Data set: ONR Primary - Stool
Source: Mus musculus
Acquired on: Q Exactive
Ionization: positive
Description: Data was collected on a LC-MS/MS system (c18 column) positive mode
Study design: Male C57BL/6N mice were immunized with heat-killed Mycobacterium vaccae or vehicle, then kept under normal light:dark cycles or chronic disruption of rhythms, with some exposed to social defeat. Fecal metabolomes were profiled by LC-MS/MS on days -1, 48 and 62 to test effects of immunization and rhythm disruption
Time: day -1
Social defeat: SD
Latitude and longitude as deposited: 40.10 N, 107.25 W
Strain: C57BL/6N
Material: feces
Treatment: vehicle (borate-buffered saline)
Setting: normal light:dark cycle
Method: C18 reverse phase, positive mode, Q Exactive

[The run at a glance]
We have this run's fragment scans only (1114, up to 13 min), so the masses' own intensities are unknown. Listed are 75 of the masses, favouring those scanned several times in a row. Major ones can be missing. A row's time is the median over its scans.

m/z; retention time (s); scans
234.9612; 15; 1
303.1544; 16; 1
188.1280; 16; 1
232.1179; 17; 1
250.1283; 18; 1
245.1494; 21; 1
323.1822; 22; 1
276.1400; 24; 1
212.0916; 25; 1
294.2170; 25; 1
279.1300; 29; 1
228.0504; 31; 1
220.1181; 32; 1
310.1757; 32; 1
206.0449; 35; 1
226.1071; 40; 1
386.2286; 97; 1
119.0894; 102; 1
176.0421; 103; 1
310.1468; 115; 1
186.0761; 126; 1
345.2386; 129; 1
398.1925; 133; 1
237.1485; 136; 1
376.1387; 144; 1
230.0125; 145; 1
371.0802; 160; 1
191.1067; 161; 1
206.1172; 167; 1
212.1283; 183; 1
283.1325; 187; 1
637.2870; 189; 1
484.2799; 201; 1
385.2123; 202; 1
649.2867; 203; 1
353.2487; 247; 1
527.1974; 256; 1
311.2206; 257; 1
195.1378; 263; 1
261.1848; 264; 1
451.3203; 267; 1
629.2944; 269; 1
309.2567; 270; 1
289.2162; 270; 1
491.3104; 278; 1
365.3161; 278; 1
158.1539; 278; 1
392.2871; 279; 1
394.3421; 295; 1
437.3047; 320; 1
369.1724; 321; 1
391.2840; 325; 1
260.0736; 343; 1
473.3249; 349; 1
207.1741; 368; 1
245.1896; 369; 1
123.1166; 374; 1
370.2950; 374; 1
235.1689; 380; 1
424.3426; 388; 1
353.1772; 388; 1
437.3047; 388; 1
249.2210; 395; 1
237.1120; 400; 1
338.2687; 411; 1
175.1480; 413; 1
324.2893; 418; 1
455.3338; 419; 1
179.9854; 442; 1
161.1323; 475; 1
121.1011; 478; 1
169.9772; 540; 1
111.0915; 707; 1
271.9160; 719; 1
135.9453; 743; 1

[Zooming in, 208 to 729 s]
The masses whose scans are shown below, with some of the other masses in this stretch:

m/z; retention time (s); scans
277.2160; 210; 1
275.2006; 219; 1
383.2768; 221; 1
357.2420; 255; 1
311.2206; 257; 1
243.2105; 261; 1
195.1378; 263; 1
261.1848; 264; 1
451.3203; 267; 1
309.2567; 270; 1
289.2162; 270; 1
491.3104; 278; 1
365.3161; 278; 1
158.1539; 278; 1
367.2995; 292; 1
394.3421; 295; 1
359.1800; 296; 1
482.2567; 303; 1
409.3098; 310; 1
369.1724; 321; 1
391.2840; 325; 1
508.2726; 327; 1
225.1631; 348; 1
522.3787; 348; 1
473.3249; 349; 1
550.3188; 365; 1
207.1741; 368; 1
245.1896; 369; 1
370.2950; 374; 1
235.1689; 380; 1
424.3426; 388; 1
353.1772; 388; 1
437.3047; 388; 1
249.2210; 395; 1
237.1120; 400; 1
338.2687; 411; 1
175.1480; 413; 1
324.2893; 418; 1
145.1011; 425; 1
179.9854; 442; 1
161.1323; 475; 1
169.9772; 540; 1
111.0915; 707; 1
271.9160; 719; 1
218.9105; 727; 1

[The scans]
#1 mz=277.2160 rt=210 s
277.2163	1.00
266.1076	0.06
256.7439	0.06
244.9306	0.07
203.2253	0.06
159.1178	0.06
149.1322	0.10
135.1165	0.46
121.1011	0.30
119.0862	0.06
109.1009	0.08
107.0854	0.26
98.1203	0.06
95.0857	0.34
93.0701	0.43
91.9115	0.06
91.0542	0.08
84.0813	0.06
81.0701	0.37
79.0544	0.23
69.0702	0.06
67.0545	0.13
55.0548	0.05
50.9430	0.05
By mass alone: 149.1322 C11H17+, 135.1165 C10H15+, 121.1011 C9H13+, 119.0862 C9H11+, 109.1009 C8H13+, 107.0854 C8H11+, 95.0857 C7H11+, 93.0701 C7H9+, 91.0542 C7H7+, 84.0813 C5H10N+, 81.0701 C6H9+, 79.0544 C6H7+, 69.0702 C5H9+, 67.0545 C5H7+, 55.0548 C4H7+.

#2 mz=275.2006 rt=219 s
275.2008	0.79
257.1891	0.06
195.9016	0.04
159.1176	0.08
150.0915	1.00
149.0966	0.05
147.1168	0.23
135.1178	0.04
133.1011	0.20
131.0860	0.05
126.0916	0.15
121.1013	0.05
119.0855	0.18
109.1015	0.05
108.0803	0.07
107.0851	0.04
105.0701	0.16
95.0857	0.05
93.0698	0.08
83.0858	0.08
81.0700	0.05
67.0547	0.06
Best ion formula, uncertain: C18H27O2+.

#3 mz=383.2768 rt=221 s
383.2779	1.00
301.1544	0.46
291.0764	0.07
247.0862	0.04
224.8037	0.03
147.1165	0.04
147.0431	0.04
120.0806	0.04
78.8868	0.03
By mass alone: 147.1165 C11H15+, 120.0806 C8H10N+.

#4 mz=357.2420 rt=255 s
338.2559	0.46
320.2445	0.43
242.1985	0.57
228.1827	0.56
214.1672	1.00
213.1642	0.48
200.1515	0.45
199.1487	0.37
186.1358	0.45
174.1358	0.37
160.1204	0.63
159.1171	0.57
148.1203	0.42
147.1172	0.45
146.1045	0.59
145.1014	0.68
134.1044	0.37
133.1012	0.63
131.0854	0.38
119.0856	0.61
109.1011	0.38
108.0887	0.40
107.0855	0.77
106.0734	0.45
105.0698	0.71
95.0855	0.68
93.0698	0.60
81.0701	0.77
The ion is C23H33O3+. (p = 0.92).
Structure candidates, most likely first: 25% 16-Dehydropregnenolone acetate, CC(=O)OC1CCC2(C)C(=CCC3C2CCC2(C)C(C(C)=O)=CCC32)C1 as [M+H]+ | 7% CC(=O)OC1CCC2=CCC3C(CCC4(C)C(C(C)=O)=CCC34)C2(C)C1 as [M+H]+ | 6% C=COC1=CCC2C3CC=C4CC(OC(C)=O)CCC4(C)C3CCC12C as [M+H]+ | 5% 21-acetoxypregnenolone, CC(=O)OCC(=O)C1CCC2C3CC=C4CC(O)CCC4(C)C3CCC12C as [M+H-H2O]+ | 57% something else
Assigned peaks: 81.0701 C6H9+ | 93.0698 C7H9+ | 95.0855 C7H11+ | 105.0698 C8H9+ | 107.0855 C8H11+ | 109.1011 C8H13+ | 119.0856 C9H11+ | 131.0854 C10H11+ | 133.1012 C10H13+ | 145.1014 C11H13+ | 147.1172 C11H15+ | 159.1171 C12H15+ loss of C11H18O3 | 199.1487 C15H19+ loss of C8H14O3 | 213.1642 C16H21+ loss of C7H12O3

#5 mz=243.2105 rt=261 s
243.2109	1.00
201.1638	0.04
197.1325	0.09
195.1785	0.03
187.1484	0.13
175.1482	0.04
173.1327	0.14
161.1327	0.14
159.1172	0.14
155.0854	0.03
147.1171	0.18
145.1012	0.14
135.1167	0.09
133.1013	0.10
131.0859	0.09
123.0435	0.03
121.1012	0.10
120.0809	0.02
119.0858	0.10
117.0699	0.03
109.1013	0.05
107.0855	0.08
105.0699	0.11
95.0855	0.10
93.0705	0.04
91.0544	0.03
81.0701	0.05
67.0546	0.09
Tentative formulas, best first: C18H27+, score 0.89. Assuming C18H27+: fragments: 201.1638 C15H21+, 187.1484 C14H19+, 175.1482 C13H19+, 173.1327 C13H17+, 161.1327 C12H17+, 159.1172 C12H15+, 147.1171 C11H15+, 145.1012 C11H13+, 135.1167 C10H15+, 133.1013 C10H13+, 131.0859 C10H11+, 121.1012 C9H13+, 119.0858 C9H11+, 117.0699 C9H9+, 109.1013 C8H13+, 107.0855 C8H11+, 105.0699 C8H9+, 95.0855 C7H11+, 93.0705 C7H9+, 91.0544 C7H7+, 81.0701 C6H9+, 67.0546 C5H7+. Neutral losses: C3H6 to 201.1638, C4H8 to 187.1484, C5H8 to 175.1482.

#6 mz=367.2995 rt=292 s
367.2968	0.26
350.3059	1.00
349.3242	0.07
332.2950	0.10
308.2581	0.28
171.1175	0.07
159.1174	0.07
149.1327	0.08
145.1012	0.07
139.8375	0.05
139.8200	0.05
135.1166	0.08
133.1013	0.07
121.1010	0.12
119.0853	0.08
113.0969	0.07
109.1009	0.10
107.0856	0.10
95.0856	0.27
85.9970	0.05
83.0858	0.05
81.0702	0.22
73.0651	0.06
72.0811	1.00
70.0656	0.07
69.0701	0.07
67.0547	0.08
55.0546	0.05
Best ion formula, uncertain: C26H39O+. This spectrum alone may not be enough to confirm it.

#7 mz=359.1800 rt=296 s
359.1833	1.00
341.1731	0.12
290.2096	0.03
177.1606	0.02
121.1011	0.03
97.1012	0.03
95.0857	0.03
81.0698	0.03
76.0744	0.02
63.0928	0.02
By mass alone: 121.1011 C9H13+, 97.1012 C7H13+, 95.0857 C7H11+, 81.0698 C6H9+.

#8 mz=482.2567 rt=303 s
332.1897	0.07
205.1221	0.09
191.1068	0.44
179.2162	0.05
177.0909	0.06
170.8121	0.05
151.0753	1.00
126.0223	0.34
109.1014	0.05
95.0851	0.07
C25H40NO6S+; most likely C25H39NO6S as [M+H]+. No structure assigned. (p = 0.81). Class: Prenol lipids.
Structure candidates for C25H39NO6S [M+H]+, most likely first: 22% CC(=CCCC1(C)CCc2cc(O)c(C)c(C)c2O1)CCCC(C)C(=O)NCCS(=O)(=O)O (in silico) | 78% something else
Assigned peaks: 95.0851 C7H11+ | 109.1014 C8H13+ | 126.0223 C2H8NO3S+ | 151.0753 C9H11O2+ | 177.0909 C11H13O2+ | 191.1068 C12H15O2+ | 205.1221 C13H17O2+ | 332.1897 C16H30NO4S+ loss of C9H10O2

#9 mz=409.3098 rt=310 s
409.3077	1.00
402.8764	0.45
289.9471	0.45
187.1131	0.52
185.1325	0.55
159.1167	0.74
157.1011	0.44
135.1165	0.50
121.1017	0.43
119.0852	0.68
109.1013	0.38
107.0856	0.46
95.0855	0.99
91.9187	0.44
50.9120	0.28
Best ion formula, uncertain: C28H41O2+. (p = 0.74).
Assigned peaks: 95.0855 C7H11+ | 107.0856 C8H11+ | 109.1013 C8H13+ | 119.0852 C9H11+ | 121.1017 C9H13+ | 135.1165 C10H15+ | 157.1011 C12H13+ | 159.1167 C12H15+ | 185.1325 C14H17+ | 409.3077 C28H41O2+ precursor

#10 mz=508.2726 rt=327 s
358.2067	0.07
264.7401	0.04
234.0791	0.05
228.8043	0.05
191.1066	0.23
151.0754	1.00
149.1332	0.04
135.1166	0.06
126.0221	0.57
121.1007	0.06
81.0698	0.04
By mass alone: 135.1166 C10H15+, 121.1007 C9H13+.

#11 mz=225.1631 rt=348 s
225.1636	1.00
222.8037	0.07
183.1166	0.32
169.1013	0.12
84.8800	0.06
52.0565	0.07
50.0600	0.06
Best ion formula, uncertain: C17H21+. (p = 0.74).
Assigned peaks: 169.1013 C13H13+ loss of C4H8 | 183.1166 C14H15+ loss of C3H6 | 225.1636 C17H21+ precursor

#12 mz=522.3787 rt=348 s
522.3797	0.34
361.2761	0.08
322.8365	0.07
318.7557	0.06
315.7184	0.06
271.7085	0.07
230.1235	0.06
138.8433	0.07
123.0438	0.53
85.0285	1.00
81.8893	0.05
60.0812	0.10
By mass alone: 85.0285 C4H5O2+, 60.0812 C3H10N+.

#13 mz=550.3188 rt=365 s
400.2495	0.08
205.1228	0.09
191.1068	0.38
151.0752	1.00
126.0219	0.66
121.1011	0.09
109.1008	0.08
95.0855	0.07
C30H48NO6S+; most likely C30H47NO6S as [M+H]+. No structure assigned. (p = 0.86). Class: Prenol lipids.
Assigned peaks: 95.0855 C7H11+ | 109.1008 C8H13+ | 121.1011 C9H13+ | 126.0219 C2H8NO3S+ | 151.0752 C9H11O2+ | 191.1068 C12H15O2+ | 205.1228 C13H17O2+ | 400.2495 C24H34NO4+ loss of C6H14O2S

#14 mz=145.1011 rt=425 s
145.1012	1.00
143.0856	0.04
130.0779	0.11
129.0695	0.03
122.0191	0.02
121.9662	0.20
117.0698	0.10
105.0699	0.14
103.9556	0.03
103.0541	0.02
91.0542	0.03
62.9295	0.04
The ion is C11H13+. (p = 1.00).
Assigned peaks: 91.0542 C7H7+ loss of C4H6 | 103.0541 C8H7+ loss of C3H6 | 105.0699 C8H9+ loss of C3H4 | 117.0698 C9H9+ loss of C2H4 | 129.0695 C10H9+ loss of CH4 | 130.0779 C10H10+• | 145.1012 C11H13+ precursor

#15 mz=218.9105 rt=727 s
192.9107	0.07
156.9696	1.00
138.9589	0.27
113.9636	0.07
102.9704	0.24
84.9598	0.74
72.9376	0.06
Likely inorganic or metal-containing ion. (p = 0.80)

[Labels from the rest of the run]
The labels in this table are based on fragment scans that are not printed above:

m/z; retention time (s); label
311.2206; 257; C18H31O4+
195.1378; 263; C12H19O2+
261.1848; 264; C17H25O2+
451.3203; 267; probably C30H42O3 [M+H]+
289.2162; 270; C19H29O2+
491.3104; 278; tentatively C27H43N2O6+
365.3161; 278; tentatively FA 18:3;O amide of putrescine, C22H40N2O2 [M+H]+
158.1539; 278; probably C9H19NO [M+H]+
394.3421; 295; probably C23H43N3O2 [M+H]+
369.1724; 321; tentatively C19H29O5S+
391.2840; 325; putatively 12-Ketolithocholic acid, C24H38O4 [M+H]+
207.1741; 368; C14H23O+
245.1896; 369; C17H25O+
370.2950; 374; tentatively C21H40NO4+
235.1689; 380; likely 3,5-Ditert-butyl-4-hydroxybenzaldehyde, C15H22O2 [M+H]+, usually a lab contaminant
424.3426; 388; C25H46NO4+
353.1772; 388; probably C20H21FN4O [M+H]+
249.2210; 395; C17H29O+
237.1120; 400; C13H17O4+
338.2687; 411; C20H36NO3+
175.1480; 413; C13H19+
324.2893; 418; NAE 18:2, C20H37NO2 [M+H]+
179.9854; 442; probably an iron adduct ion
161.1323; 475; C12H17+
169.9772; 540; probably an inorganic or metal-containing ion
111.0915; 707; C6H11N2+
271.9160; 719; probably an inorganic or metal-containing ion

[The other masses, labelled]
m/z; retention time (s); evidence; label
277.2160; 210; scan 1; unknown
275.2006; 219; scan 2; tentatively C18H27O2+
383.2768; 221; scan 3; unknown
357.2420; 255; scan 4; C23H33O3+
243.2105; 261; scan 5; unknown
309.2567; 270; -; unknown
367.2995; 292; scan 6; tentatively C26H39O+
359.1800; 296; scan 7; unknown
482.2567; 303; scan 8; probably C25H39NO6S [M+H]+
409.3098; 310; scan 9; tentatively C28H41O2+
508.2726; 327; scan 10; unknown
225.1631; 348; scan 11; tentatively C17H21+
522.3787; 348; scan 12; unknown
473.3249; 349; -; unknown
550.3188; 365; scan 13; probably C30H47NO6S [M+H]+
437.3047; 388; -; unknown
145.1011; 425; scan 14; C11H13+
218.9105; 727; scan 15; probably an inorganic or metal-containing ion